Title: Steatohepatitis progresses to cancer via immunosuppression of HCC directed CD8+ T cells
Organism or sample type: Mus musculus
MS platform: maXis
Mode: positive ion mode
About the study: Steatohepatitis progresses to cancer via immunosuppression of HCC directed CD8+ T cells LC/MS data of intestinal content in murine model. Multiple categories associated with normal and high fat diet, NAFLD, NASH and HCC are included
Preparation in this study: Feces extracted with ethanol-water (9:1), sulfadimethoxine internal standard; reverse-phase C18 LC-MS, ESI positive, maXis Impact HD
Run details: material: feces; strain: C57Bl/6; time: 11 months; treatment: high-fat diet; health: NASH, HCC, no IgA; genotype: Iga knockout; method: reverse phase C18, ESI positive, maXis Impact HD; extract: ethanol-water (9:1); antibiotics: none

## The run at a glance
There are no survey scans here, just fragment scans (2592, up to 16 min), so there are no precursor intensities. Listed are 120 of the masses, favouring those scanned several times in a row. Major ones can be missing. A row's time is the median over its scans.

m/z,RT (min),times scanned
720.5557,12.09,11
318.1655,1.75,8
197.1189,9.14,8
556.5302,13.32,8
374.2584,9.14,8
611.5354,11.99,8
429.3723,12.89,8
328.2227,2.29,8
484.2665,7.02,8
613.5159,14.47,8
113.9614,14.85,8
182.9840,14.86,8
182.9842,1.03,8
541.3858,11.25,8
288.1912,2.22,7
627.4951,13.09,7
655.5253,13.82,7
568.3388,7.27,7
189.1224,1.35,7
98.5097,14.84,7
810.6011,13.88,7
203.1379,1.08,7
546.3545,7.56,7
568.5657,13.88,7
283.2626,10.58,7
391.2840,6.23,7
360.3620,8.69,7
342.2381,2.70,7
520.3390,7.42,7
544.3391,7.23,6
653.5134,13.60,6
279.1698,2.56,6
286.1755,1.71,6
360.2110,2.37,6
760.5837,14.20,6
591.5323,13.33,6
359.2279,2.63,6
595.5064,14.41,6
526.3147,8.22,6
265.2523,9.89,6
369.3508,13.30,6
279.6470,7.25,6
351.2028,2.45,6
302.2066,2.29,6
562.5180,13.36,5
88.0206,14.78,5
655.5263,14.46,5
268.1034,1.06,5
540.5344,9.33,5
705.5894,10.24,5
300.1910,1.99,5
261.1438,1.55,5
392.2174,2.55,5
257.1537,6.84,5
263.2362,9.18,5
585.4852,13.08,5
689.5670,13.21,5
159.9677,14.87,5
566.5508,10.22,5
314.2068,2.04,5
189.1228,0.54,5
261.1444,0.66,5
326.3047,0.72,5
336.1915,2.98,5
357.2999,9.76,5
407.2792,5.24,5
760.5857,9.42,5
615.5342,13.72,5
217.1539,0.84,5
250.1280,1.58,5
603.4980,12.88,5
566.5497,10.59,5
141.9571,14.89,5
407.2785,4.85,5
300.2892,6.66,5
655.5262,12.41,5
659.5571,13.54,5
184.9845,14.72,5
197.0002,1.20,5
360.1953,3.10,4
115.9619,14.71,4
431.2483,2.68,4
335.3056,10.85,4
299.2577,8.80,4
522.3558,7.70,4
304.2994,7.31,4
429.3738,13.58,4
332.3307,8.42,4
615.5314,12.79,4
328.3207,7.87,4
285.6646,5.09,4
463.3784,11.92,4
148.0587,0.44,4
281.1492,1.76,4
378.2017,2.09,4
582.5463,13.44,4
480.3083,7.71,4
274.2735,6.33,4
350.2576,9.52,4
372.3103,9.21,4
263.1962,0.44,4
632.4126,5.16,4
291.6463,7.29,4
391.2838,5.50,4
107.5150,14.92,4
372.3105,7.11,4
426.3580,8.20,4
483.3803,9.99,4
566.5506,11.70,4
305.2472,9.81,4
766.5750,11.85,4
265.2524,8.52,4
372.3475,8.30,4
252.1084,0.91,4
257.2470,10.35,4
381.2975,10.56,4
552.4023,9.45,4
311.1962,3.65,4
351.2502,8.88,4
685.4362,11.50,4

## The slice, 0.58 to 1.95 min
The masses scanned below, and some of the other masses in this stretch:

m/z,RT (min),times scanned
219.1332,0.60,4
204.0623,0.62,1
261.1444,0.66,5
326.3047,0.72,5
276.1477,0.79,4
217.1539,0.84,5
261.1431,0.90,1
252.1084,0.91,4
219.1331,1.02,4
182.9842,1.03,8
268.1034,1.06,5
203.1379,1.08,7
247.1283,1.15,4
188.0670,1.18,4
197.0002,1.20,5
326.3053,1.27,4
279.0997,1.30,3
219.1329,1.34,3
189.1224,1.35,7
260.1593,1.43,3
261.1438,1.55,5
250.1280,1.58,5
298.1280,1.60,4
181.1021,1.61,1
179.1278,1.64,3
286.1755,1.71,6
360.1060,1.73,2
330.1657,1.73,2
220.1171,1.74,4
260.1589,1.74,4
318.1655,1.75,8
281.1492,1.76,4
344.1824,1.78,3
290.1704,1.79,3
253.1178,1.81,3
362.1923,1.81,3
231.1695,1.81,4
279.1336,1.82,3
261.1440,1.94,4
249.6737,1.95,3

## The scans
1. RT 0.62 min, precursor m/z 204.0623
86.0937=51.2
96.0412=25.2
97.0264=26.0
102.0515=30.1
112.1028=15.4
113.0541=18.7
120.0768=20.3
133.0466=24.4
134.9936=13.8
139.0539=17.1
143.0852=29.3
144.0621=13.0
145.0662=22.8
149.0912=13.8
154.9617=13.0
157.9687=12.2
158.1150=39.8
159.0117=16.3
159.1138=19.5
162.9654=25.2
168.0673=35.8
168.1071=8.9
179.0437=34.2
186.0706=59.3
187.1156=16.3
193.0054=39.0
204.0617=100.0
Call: Tentative composition C9H11NNaO3+. Another ion of the same compound would help confirm this. Much of the strong signal is not assigned to this ion.

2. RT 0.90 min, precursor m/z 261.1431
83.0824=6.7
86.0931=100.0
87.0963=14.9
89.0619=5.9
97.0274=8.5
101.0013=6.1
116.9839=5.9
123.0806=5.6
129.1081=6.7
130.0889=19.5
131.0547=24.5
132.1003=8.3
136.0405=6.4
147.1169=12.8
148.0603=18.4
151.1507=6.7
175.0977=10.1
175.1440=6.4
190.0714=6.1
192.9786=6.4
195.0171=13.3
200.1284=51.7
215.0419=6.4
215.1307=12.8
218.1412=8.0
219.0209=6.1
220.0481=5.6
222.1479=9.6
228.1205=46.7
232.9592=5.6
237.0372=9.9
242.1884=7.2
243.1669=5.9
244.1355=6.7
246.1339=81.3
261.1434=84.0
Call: Composition C11H21N2O5+; not identified further. A better scan would help confirm this.

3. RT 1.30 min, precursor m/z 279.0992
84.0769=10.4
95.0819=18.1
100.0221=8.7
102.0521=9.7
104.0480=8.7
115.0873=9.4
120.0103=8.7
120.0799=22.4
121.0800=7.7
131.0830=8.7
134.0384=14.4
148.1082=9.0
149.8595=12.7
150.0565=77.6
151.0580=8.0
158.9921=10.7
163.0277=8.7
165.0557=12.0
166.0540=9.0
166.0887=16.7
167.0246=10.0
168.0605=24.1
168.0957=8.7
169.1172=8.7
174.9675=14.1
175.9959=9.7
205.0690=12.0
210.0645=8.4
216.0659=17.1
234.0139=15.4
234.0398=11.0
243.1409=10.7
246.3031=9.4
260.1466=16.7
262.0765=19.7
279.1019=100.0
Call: Neutral losses: C2H7N to 234.0398, C5H7NO3 to 150.0565. By mass alone: 120.0799 C8H10N+, 104.0480 C7H6N+. Often a marker: 120.0799 (phenylalanine immonium); isomers are possible. No confident formula. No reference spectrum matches.

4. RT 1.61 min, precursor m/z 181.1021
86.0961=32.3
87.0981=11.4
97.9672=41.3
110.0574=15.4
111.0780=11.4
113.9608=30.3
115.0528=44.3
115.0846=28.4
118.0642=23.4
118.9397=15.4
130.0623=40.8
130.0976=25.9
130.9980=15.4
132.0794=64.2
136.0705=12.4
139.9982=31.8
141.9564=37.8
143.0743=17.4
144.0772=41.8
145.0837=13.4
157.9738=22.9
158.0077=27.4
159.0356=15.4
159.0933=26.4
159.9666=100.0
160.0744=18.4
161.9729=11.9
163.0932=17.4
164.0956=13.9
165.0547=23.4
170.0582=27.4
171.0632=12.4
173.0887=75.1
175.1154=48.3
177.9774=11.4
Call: By mass alone: 86.0961 C5H12N+. Often a marker: 86.0961 (leucine or isoleucine immonium); isomers are possible. No confident formula. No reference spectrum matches.

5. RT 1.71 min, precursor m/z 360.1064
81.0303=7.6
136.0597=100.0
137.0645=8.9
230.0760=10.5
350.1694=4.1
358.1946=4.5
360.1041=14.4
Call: Ion C12H19N5O6P+, likely [M+H]+ of C12H18N5O6P; structure open.

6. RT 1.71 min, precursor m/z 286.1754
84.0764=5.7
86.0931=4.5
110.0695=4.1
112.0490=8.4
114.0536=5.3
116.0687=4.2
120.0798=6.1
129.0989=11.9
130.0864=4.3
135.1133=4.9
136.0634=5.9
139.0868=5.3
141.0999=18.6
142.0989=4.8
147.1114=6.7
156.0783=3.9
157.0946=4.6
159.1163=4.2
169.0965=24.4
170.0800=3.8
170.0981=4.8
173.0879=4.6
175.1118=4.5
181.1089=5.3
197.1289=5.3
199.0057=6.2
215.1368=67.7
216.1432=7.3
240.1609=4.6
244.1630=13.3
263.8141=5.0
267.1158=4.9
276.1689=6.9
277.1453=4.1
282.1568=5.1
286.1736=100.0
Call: Ion C13H24N3O4+, likely [M+H]+ of C13H23N3O4; structure open. (p = 0.73).
Structure candidates for C13H23N3O4 [M+H]+, most likely first:
Ala-Pro-Val, CC(N)C(=O)N1CCCC1C(=O)NC(C(=O)O)C(C)C: 24%
not listed: 76%
Peak assignments:
286.1736 C13H24N3O4+ (precursor)
244.1630 C11H22N3O3+ (C2H2O lost)
215.1368 C10H19N2O3+ (C3H5NO lost)
170.0800 C8H12NO3+
169.0965 C8H13N2O2+
159.1163 C12H15+
147.1114 C6H15N2O2+
130.0864 C6H12NO2+
120.0798 C8H10N+
114.0536 C5H8NO2+
112.0490 C4H6N3O+

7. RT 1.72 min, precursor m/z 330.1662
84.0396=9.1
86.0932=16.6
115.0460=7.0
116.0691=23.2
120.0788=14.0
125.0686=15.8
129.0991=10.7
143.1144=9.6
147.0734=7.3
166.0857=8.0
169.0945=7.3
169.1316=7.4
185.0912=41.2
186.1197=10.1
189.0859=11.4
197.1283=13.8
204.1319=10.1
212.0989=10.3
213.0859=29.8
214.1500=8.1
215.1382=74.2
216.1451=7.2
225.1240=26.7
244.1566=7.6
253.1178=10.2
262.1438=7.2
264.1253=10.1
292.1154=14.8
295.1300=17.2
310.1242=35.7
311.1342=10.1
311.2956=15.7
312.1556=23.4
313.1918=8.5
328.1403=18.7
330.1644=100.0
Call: Tentative composition C14H24N3O6+. A better scan would help confirm this.

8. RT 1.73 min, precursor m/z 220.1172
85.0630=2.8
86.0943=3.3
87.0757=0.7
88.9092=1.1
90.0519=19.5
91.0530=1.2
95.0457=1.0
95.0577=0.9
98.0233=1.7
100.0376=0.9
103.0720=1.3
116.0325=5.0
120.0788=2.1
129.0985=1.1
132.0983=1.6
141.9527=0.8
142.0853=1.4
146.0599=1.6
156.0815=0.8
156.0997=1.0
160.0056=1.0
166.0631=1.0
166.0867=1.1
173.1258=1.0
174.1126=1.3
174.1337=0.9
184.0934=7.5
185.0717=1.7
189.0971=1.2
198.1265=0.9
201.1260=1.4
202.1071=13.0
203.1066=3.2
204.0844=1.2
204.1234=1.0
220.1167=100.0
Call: Composition C9H18NO5+; not identified further. A better scan would help confirm this.

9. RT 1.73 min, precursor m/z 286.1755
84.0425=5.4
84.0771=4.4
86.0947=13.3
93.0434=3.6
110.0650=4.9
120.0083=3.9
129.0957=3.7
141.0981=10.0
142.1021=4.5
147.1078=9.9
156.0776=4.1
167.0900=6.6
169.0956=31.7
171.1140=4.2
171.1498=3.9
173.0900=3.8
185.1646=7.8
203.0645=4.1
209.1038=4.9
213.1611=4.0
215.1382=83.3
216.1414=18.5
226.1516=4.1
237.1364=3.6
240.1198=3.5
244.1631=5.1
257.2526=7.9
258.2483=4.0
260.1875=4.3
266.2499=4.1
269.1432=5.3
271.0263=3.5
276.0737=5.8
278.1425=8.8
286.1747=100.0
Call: Tentative composition C13H24N3O4+. (p = 0.59).
Structure candidates for C13H23N3O4 [M+H]+, most likely first:
Ala-Pro-Val, CC(N)C(=O)N1CCCC1C(=O)NC(C(=O)O)C(C)C: 8%
CNCC(=O)N1CCCC1C(=O)NC(C(=O)O)C(C)C (in silico): 4%
CC1NC(=O)C(CCCN)NC(=O)C(C(C)C)OC1=O (in silico): 3%
not listed: 85%
Peak assignments:
286.1747 C13H24N3O4+ (precursor)
244.1631 C11H22N3O3+ (C2H2O lost)
215.1382 C10H19N2O3+ (C3H5NO lost)
185.1646 C10H21N2O+
169.0956 C8H13N2O2+
93.0434 C5H5N2+

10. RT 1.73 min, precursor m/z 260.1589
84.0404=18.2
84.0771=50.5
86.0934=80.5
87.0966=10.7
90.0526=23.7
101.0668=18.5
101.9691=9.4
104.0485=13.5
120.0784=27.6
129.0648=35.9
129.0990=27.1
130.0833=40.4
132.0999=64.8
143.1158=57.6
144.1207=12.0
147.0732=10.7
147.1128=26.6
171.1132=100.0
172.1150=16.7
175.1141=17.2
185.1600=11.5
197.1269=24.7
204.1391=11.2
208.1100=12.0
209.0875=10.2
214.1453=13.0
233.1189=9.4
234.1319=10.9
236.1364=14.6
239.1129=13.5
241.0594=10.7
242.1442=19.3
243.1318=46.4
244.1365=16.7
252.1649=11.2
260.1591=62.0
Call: Tentative composition C11H22N3O4+. A better scan would help confirm this.

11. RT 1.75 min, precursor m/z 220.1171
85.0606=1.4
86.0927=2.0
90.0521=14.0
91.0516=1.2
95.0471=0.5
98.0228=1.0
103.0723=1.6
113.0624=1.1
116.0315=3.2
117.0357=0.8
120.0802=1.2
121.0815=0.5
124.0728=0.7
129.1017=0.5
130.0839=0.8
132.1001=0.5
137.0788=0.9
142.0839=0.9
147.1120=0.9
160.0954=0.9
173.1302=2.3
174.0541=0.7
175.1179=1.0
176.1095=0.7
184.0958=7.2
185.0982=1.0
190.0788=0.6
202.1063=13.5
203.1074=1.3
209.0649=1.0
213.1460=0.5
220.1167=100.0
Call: Composition C9H18NO5+; not identified further. A better scan would help confirm this.

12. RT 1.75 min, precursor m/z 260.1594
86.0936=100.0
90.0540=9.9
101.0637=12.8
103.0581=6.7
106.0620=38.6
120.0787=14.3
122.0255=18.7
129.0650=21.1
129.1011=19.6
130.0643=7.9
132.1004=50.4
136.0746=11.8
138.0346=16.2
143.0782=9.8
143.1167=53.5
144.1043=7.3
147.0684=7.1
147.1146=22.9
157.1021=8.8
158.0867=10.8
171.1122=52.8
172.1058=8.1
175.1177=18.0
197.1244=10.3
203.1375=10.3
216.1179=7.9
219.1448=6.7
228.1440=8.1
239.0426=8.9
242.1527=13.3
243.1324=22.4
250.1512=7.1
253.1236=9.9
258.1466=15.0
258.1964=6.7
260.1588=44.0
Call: Ion C11H22N3O4+, likely [M+H]+ of C11H21N3O4; structure open. (p = 0.85).
Peak assignments:
260.1588 C11H22N3O4+ (precursor)
243.1324 C11H19N2O4+ (NH3 lost)
203.1375 C9H19N2O3+ (C2H3NO lost)
171.1122 C8H15N2O2+ (C3H7NO2 lost)
143.1167 C7H15N2O+
136.0746 C8H10NO+
132.1004 C6H14NO2+
130.0643 C9H8N+
129.1011 C6H13N2O+
129.0650 C5H9N2O2+
90.0540 C3H8NO2+

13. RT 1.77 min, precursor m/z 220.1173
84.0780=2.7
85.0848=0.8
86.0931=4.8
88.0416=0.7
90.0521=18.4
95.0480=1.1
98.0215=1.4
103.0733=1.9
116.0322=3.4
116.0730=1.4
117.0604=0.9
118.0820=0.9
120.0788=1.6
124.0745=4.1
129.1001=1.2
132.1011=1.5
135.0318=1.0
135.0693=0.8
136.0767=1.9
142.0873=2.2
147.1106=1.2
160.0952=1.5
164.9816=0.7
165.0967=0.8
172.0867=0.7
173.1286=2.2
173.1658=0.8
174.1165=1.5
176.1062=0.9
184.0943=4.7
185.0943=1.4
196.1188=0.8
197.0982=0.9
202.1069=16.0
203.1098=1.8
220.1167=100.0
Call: Composition C9H18NO5+; not identified further. A better scan would help confirm this.

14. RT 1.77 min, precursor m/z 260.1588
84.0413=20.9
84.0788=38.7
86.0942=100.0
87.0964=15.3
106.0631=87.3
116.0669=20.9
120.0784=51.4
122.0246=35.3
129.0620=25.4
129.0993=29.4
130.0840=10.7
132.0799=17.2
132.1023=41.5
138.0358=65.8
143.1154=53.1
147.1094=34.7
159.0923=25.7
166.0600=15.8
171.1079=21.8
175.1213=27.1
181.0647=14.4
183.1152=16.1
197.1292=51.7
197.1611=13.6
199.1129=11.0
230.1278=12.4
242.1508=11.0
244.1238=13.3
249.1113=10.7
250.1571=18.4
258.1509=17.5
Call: Tentative composition C11H22N3O4+. A better scan would help confirm this.

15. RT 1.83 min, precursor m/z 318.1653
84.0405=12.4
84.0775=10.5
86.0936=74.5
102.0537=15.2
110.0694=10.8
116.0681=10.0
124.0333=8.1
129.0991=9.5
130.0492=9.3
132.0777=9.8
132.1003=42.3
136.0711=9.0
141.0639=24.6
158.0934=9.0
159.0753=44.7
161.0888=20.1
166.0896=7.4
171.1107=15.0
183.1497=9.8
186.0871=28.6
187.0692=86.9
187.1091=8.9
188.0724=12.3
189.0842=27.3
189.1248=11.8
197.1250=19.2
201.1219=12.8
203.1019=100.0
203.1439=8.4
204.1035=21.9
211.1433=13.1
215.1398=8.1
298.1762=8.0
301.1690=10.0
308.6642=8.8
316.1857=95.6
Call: Ion C13H24N3O6+, likely [M+H]+ of C13H23N3O6; structure open. A better scan would help confirm this. (p = 0.91).
Peak assignments:
211.1433 C11H19N2O2+
203.1019 C8H15N2O4+
201.1219 C9H17N2O3+
189.1248 C11H15N3+•
187.0692 C7H11N2O4+
186.0871 C7H12N3O3+
159.0753 C6H11N2O3+
136.0711 C3H10N3O3+
132.1003 C6H14NO2+
130.0492 C5H8NO3+
102.0537 C4H8NO2+

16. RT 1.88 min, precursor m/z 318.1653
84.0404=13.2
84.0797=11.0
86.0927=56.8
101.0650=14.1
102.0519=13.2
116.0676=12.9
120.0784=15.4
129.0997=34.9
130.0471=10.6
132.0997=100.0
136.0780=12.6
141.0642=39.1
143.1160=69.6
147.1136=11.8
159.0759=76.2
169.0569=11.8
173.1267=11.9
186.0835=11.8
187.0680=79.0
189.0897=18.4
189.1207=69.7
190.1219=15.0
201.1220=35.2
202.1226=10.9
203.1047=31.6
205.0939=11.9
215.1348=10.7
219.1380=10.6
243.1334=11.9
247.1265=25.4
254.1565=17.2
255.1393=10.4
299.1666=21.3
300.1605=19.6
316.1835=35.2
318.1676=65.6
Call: Neutral losses: C2H5NO2 to 243.1334, C5H7NO3 to 189.1207. By mass alone: 141.0642 C6H9N2O2+, 84.0797 C5H10N+. No confident formula. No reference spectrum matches.

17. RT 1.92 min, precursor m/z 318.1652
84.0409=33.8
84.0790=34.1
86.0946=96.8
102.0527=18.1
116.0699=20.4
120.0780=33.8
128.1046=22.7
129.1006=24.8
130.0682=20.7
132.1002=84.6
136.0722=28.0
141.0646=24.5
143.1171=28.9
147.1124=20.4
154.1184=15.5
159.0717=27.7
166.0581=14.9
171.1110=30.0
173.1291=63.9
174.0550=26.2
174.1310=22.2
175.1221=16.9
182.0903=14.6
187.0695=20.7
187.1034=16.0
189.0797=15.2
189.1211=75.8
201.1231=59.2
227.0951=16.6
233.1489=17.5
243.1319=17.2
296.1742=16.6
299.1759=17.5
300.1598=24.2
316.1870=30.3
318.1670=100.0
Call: Neutral losses: C2H5NO2 to 243.1319, C5H7NO3 to 189.1211. By mass alone: 141.0646 C6H9N2O2+, 116.0699 C5H10NO2+. No confident formula. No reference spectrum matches.

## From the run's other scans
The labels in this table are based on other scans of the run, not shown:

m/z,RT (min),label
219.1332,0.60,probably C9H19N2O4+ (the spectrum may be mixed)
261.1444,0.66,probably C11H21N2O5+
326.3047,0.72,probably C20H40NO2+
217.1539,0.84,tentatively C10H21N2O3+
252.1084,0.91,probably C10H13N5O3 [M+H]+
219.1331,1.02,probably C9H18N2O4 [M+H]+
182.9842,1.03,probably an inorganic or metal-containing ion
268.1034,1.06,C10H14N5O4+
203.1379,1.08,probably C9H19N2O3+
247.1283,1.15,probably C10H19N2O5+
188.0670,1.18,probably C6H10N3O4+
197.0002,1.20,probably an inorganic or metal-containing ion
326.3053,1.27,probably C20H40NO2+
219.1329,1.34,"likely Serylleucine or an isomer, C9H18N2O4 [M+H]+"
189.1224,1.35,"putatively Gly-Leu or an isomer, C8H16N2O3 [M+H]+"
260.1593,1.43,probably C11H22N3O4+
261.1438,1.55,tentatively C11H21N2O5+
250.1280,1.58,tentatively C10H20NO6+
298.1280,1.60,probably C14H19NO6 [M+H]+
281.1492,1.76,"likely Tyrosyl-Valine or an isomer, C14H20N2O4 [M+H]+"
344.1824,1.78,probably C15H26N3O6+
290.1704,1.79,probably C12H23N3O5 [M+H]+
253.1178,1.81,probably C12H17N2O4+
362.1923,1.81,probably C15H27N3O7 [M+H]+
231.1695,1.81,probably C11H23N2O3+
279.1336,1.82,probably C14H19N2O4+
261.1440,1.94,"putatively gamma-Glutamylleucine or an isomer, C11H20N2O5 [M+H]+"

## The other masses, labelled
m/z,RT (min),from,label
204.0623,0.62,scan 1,tentatively C9H11NNaO3+ (the spectrum may be mixed)
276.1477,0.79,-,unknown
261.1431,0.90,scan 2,probably C11H21N2O5+
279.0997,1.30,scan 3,unknown
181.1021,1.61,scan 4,unknown
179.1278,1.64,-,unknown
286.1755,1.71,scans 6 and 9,probably C13H23N3O4 [M+H]+
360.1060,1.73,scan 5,probably C12H18N5O6P [M+H]+
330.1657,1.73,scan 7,tentatively C14H24N3O6+
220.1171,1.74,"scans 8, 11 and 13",probably C9H18NO5+
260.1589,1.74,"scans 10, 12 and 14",probably C11H21N3O4 [M+H]+
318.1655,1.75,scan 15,probably C13H23N3O6 [M+H]+
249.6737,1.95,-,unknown